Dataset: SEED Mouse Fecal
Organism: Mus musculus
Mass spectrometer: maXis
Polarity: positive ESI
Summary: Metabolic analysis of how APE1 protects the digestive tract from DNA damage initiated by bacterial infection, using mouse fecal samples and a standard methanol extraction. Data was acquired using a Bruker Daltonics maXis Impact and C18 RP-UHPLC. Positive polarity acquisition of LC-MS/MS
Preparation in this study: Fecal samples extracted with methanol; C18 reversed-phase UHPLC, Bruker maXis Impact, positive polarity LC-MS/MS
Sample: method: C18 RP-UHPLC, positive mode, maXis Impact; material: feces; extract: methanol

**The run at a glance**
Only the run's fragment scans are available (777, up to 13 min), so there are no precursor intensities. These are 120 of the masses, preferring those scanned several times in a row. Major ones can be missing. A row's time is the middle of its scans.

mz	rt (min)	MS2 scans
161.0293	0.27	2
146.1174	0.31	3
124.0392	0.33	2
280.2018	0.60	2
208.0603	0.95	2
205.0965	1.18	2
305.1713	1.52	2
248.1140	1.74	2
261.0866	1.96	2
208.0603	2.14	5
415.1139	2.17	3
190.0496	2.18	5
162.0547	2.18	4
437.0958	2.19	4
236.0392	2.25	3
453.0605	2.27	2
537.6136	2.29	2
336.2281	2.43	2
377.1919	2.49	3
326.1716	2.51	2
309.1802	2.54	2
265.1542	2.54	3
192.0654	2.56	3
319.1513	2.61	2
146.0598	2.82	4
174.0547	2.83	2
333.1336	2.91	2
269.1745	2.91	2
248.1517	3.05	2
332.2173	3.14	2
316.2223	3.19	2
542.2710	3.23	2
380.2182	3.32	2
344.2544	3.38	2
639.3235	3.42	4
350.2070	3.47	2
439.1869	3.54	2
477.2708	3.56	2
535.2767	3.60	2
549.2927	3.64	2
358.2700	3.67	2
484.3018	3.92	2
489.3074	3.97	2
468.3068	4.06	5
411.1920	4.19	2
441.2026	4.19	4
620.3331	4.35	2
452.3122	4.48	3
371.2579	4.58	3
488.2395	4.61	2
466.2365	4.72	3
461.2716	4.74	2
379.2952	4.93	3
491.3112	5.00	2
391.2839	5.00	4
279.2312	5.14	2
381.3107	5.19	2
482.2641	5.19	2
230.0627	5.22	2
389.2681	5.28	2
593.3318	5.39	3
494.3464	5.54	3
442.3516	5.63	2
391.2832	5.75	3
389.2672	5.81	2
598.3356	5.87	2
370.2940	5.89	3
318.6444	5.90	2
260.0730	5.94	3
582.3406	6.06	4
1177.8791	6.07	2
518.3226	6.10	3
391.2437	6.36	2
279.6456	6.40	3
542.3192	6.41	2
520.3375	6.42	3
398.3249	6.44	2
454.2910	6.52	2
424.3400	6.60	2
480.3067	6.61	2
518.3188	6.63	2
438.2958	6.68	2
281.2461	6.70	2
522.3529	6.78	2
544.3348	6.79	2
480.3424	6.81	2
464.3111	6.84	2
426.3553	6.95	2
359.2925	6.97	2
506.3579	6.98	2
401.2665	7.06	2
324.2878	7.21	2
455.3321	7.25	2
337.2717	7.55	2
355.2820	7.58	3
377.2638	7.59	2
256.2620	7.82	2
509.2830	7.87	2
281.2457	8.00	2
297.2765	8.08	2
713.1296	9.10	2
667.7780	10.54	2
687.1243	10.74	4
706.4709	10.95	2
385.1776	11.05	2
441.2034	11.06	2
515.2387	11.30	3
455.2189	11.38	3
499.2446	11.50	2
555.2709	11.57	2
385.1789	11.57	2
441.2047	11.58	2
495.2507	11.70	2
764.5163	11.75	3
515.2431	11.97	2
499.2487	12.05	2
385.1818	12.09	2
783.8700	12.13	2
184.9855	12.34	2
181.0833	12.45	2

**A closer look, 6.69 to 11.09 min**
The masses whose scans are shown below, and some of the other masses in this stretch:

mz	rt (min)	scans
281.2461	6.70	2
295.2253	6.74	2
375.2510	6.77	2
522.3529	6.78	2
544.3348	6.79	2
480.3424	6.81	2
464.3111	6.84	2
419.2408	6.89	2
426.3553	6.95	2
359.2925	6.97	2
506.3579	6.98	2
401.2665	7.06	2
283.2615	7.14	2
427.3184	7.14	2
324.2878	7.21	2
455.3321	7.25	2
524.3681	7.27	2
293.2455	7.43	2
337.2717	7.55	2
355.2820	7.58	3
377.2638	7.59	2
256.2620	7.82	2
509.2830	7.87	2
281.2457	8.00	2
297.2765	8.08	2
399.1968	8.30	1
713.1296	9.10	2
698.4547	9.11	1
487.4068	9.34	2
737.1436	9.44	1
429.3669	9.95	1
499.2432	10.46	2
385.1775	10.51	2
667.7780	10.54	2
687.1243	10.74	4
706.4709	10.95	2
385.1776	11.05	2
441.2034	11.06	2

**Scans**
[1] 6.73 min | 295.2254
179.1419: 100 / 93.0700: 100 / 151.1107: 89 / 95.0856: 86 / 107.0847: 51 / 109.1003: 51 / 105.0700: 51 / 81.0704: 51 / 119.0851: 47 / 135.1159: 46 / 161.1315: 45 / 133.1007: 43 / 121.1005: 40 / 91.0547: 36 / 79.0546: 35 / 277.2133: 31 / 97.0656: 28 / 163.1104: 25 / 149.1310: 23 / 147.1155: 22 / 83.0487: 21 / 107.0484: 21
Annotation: Tentatively the lipid FA 18:3;O (C18H30O3, [M+H]+).
Annotated peaks:
- 79.0546 C6H7+
- 81.0704 C6H9+
- 83.0487 C5H7O+
- 91.0547 C7H7+
- 93.0700 C7H9+
- 95.0856 C7H11+
- 97.0656 C6H9O+
- 105.0700 C8H9+
- 107.0484 C7H7O+
- 107.0847 C8H11+
- 109.1003 C8H13+
- 119.0851 C9H11+
- 121.1005 C9H13+
- 133.1007 C10H13+
- 135.1159 C10H15+
- 147.1155 C11H15+
- 149.1310 C11H17+
- 151.1107 C10H15O+
- 161.1315 C12H17+
- 163.1104 C11H15O+
- 179.1419 C12H19O+
- 277.2133 C18H29O2+ loss of H2O

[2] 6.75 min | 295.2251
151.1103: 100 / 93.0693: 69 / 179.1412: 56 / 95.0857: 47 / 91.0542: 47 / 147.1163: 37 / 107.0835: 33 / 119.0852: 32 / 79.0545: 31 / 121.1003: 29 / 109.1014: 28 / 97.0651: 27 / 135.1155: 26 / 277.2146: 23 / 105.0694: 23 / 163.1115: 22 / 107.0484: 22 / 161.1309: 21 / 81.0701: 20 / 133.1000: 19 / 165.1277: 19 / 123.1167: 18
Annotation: C18H31O3+; most likely C18H30O3 as [M+H]+. No structure assigned.
Annotated peaks:
- 79.0545 C6H7+
- 81.0701 C6H9+
- 91.0542 C7H7+
- 93.0693 C7H9+
- 95.0857 C7H11+
- 97.0651 C6H9O+
- 105.0694 C8H9+
- 107.0484 C7H7O+
- 107.0835 C8H11+
- 109.1014 C8H13+
- 119.0852 C9H11+
- 121.1003 C9H13+
- 123.1167 C9H15+
- 133.1000 C10H13+
- 135.1155 C10H15+
- 147.1163 C11H15+
- 151.1103 C10H15O+
- 161.1309 C12H17+
- 163.1115 C11H15O+
- 165.1277 C11H17O+
- 179.1412 C12H19O+
- 277.2146 C18H29O2+ loss of H2O

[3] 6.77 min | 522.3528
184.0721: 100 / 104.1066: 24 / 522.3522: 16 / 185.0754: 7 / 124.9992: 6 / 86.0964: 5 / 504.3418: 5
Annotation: LPC 18:1, C26H52NO7P, [M+H]+; lysophosphatidylcholine by its class-specific fragments.
Annotated peaks:
- 86.0964 C5H12N+
- 104.1066 C5H14NO+
- 124.9992 C2H6O4P+
- 184.0721 C5H15NO4P+
- 504.3418 C26H51NO6P+ loss of H2O
- 522.3522 precursor

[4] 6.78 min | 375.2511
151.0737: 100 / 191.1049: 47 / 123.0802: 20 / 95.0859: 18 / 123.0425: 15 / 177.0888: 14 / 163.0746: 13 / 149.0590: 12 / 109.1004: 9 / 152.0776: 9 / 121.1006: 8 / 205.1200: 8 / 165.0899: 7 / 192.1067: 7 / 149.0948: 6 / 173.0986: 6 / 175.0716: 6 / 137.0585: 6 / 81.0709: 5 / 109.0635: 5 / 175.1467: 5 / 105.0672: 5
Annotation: Tentatively CC(=CCCC1(C)CCc2cc(O)c(C)c(C)c2O1)CCCC(C)C(=O)O (C23H34O4, [M+H]+).
Annotated peaks:
- 81.0709 C6H9+
- 95.0859 C7H11+
- 109.0635 C7H9O+
- 109.1004 C8H13+
- 121.1006 C9H13+
- 123.0425 C7H7O2+
- 123.0802 C8H11O+
- 137.0585 C8H9O2+
- 149.0590 C9H9O2+
- 149.0948 C10H13O+
- 151.0737 C9H11O2+
- 163.0746 C10H11O2+
- 165.0899 C10H13O2+
- 175.1467 C13H19+
- 177.0888 C11H13O2+
- 191.1049 C12H15O2+
- 205.1200 C13H17O2+
Possible structures for C23H34O4 [M+H]+ (probability):
- CC(=CCCC1(C)CCc2cc(O)c(C)c(C)c2O1)CCCC(C)C(=O)O: 0.56
- something else: 0.44

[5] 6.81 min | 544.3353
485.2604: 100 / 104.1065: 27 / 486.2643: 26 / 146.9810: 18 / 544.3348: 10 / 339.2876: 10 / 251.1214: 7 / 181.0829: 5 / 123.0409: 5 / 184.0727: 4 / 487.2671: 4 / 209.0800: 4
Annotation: Appears at about the same time as scan 3, and the two masses fit one molecule, C26H52NO7P, as [M+H]+ there and [M+Na]+ here. So this ion is probably C26H52NNaO7P+.
Annotated peaks:
- 104.1065 C5H14NO+
- 123.0409 C5H8NaO2+
- 146.9810 C2H5NaO4P+
- 181.0829 C8H14NaO3+
- 485.2604 C23H43NaO7P+ loss of C3H9N
- 544.3348 precursor

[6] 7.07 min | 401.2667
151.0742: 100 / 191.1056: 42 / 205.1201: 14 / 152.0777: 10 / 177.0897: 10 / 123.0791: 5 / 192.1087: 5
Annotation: Tentatively 11'-carboxy-gamma-tocotrienol, CC(=CCCC1(C)CCc2cc(O)c(C)c(C)c2O1)CCC=C(C)CCC(=O)O (C25H36O4, [M+H]+).
Annotated peaks:
- 123.0791 C8H11O+
- 151.0742 C9H11O2+
- 177.0897 C11H13O2+
- 191.1056 C12H15O2+
- 205.1201 C13H17O2+
Possible structures for C25H36O4 [M+H]+ (probability):
- 11'-carboxy-gamma-tocotrienol, CC(=CCCC1(C)CCc2cc(O)c(C)c(C)c2O1)CCC=C(C)CCC(=O)O: 0.57
- something else: 0.43

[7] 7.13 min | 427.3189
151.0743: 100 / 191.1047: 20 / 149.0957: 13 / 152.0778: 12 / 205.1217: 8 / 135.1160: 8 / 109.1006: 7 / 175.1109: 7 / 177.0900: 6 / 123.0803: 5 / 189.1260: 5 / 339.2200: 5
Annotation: Ion formula probably C28H43O3+.
Annotated peaks:
- 109.1006 C8H13+
- 123.0803 C8H11O+
- 135.1160 C10H15+
- 149.0957 C10H13O+
- 151.0743 C9H11O2+
- 175.1109 C12H15O+
- 177.0900 C11H13O2+
- 189.1260 C13H17O+
- 191.1047 C12H15O2+
- 205.1217 C13H17O2+
Possible structures for C28H42O3 [M+H]+ (probability):
- 13'-Hydroxy-gamma-tocotrienol, CC(=CCCC(C)=CCCC(C)=CCCC1(C)CCc2cc(O)c(C)c(C)c2O1)CO: 0.30
- something else: 0.70

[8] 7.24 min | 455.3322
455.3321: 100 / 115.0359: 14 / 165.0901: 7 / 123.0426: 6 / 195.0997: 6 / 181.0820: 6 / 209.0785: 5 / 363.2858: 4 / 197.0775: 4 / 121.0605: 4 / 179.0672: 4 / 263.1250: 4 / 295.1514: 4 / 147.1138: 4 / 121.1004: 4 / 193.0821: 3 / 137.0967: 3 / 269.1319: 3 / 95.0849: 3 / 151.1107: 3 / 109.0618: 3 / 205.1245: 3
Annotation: Ion formula probably C24H48NaO6+. A better scan would help confirm this.
Annotated peaks:
- 95.0849 C7H11+
- 109.0618 C5H10NaO+
- 115.0359 C3H8NaO3+
- 121.0605 C6H10NaO+
- 121.1004 C9H13+
- 137.0967 C9H13O+
- 151.1107 C10H15O+
- 165.0901 C10H13O2+
- 181.0820 C8H14NaO3+
- 197.0775 C8H14NaO4+
- 269.1319 C12H22NaO5+
- 455.3321 precursor

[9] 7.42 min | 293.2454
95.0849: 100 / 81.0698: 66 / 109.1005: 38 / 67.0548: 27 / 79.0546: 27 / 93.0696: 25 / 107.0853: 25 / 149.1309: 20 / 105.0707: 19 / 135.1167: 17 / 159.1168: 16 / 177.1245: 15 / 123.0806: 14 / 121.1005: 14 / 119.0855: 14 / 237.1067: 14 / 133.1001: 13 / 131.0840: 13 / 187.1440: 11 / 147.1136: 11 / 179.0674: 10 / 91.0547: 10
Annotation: Tentatively the lipid FA 18:3 methyl ester (C19H32O2, [M+H]+).
Annotated peaks:
- 67.0548 C5H7+
- 79.0546 C6H7+
- 81.0698 C6H9+
- 91.0547 C7H7+
- 93.0696 C7H9+
- 95.0849 C7H11+
- 105.0707 C8H9+
- 107.0853 C8H11+
- 109.1005 C8H13+
- 119.0855 C9H11+
- 121.1005 C9H13+
- 123.0806 C8H11O+
- 131.0840 C10H11+
- 133.1001 C10H13+
- 135.1167 C10H15+
- 149.1309 C11H17+
- 159.1168 C12H15+

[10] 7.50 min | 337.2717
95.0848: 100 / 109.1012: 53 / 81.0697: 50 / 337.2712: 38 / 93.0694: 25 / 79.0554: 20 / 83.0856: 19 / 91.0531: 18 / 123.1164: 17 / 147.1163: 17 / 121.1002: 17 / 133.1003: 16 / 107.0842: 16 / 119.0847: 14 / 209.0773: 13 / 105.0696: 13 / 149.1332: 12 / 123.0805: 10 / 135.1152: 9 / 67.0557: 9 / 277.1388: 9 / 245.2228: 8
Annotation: Tentatively the lipid MG 18:2 (C21H38O4, [M+H-H2O]+).
Annotated peaks:
- 67.0557 C5H7+
- 79.0554 C6H7+
- 81.0697 C6H9+
- 83.0856 C6H11+
- 91.0531 C7H7+
- 93.0694 C7H9+
- 95.0848 C7H11+
- 105.0696 C8H9+
- 107.0842 C8H11+
- 109.1012 C8H13+
- 119.0847 C9H11+
- 121.1002 C9H13+
- 123.0805 C8H11O+
- 123.1164 C9H15+
- 133.1003 C10H13+
- 135.1152 C10H15+
- 147.1163 C11H15+
- 149.1332 C11H17+
- 245.2228 C18H29+ loss of C3H8O3
- 337.2712 precursor

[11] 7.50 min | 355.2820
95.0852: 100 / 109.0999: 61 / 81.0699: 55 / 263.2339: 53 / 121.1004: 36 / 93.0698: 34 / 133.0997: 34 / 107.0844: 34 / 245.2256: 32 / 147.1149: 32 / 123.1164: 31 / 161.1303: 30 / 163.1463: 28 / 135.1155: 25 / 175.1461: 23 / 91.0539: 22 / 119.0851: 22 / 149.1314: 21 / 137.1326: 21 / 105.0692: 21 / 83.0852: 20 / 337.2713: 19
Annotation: Elutes with scan 10, and together they fit one molecule, C21H38O4, as [M+H-H2O]+ there and [M+H]+ here. The ion is then C21H39O4+.
Annotated peaks:
- 81.0699 C6H9+
- 83.0852 C6H11+
- 91.0539 C7H7+
- 93.0698 C7H9+
- 95.0852 C7H11+
- 105.0692 C8H9+
- 107.0844 C8H11+
- 109.0999 C8H13+
- 119.0851 C9H11+
- 121.1004 C9H13+
- 123.1164 C9H15+
- 133.0997 C10H13+
- 135.1155 C10H15+
- 137.1326 C10H17+
- 147.1149 C11H15+
- 149.1314 C11H17+
- 161.1303 C12H17+
- 163.1463 C12H19+
- 175.1461 C13H19+
- 245.2256 C18H29+
- 263.2339 C18H31O+ loss of C3H8O3
- 337.2713 C21H37O3+ loss of H2O

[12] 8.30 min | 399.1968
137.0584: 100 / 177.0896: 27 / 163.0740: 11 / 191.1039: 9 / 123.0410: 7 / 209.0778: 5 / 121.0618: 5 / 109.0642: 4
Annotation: Formula candidates: C15H31N2O10+ 0.11.

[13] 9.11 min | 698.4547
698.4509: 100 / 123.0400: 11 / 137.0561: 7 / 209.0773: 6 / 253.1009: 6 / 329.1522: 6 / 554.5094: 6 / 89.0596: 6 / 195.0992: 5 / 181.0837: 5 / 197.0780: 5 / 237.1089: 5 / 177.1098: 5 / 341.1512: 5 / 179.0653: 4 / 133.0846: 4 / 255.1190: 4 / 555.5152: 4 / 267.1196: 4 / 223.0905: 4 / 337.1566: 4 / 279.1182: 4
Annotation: By mass alone: 89.0596 C4H9O2+. Often a marker: 89.0596 (polyethylene glycol unit); isomers are possible.

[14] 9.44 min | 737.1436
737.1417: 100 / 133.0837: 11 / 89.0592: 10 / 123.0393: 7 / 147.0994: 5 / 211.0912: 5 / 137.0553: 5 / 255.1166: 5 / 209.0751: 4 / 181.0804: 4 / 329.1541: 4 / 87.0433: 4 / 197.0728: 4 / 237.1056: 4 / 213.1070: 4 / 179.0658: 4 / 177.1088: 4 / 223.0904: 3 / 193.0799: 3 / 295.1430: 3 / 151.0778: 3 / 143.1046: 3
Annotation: By mass alone: 89.0592 C4H9O2+, 87.0433 C4H7O2+. Often a marker: 89.0592 (polyethylene glycol unit); isomers are possible.

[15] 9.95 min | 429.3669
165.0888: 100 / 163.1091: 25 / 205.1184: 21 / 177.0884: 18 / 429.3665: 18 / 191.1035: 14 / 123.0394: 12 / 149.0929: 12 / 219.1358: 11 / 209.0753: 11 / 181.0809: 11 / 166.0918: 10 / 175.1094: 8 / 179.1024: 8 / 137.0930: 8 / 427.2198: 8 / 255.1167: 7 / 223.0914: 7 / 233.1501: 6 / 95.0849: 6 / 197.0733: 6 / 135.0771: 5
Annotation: Composition C29H49O2+; not identified further. A better scan would help confirm this.
Annotated peaks:
- 95.0849 C7H11+
- 165.0888 C10H13O2+
- 175.1094 C12H15O+
- 177.0884 C11H13O2+
- 219.1358 C14H19O2+
- 233.1501 C15H21O2+
- 429.3665 precursor

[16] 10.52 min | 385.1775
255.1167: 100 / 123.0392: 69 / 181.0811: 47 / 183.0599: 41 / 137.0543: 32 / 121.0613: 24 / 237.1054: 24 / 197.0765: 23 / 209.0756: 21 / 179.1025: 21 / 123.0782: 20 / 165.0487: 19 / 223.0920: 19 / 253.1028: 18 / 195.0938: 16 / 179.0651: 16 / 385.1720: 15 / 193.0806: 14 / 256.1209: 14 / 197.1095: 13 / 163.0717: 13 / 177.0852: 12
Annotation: Ion formula probably C17H30NaO8+.
Annotated peaks:
- 121.0613 C6H10NaO+
- 163.0717 C8H12NaO2+
- 179.1025 C9H16NaO2+
- 181.0811 C8H14NaO3+
- 197.0765 C8H14NaO4+
- 209.0756 C9H14NaO4+
- 223.0920 C10H16NaO4+
- 253.1028 C11H18NaO5+
- 255.1167 C11H20NaO5+

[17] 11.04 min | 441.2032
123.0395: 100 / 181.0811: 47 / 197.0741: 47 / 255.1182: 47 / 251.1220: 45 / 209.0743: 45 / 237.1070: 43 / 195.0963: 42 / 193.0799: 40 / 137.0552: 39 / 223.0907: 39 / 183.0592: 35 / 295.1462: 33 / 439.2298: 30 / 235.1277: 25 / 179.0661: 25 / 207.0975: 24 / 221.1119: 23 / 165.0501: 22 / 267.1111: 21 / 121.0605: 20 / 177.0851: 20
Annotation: C20H34NaO9+; most likely C20H34O9 as [M+Na]+. No structure assigned. A better scan would help confirm this.
Annotated peaks:
- 121.0605 C6H10NaO+
- 123.0395 C5H8NaO2+
- 137.0552 C6H10NaO2+
- 165.0501 C7H10NaO3+
- 179.0661 C8H12NaO3+
- 181.0811 C8H14NaO3+
- 195.0963 C9H16NaO3+
- 207.0975 C10H16NaO3+
- 221.1119 C11H18NaO3+
- 223.0907 C10H16NaO4+
- 235.1277 C12H20NaO3+
- 237.1070 C11H18NaO4+
- 251.1220 C12H20NaO4+
- 255.1182 C11H20NaO5+

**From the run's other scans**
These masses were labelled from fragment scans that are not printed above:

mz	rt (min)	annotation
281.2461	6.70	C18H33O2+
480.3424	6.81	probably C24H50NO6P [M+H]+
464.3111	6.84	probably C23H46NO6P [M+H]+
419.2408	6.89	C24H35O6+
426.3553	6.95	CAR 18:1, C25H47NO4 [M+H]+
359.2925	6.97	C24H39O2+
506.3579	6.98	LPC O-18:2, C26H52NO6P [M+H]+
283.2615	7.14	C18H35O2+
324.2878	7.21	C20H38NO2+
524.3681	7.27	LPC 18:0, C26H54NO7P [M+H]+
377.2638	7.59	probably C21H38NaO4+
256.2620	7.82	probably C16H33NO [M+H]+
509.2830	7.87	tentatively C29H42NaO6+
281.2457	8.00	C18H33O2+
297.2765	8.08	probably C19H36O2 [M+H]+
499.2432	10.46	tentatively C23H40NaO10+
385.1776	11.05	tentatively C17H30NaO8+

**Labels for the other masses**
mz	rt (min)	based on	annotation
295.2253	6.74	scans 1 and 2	tentatively FA 18:3;O, C18H30O3 [M+H]+
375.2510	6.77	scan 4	tentatively CC(=CCCC1(C)CCc2cc(O)c(C)c(C)c2O1)CCCC(C)C(=O)O, C23H34O4 [M+H]+
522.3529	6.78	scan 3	LPC 18:1, C26H52NO7P [M+H]+
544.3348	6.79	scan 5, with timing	probably [M+Na]+ of the molecule that gives 522.3529 (LPC 18:1)
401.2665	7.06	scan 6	tentatively 11'-carboxy-gamma-tocotrienol, C25H36O4 [M+H]+
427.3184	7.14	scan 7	tentatively C28H43O3+
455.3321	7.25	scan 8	tentatively C24H48NaO6+
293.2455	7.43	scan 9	tentatively FA 18:3 methyl ester, C19H32O2 [M+H]+
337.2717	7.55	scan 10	tentatively MG 18:2, C21H38O4 [M+H-H2O]+
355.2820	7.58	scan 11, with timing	probably [M+H]+ of the molecule that gives 337.2717 (tentatively MG 18:2)
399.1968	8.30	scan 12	unknown
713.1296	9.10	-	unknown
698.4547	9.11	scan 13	unknown
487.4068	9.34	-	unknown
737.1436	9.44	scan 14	unknown
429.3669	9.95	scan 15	probably C29H49O2+
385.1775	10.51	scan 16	tentatively C17H30NaO8+
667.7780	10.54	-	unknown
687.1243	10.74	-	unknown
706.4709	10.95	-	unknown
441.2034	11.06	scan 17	probably C20H34O9 [M+Na]+

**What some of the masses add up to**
- At 6.78 min, 2 masses probably come from one molecule, LPC 18:1 (C26H52NO7P): 522.3529 [M+H]+ and 544.3348 [M+Na]+.
- At 7.55 min, 2 masses probably come from one molecule, tentatively MG 18:2 (C21H38O4): 337.2717 [M+H-H2O]+ and 355.2820 [M+H]+.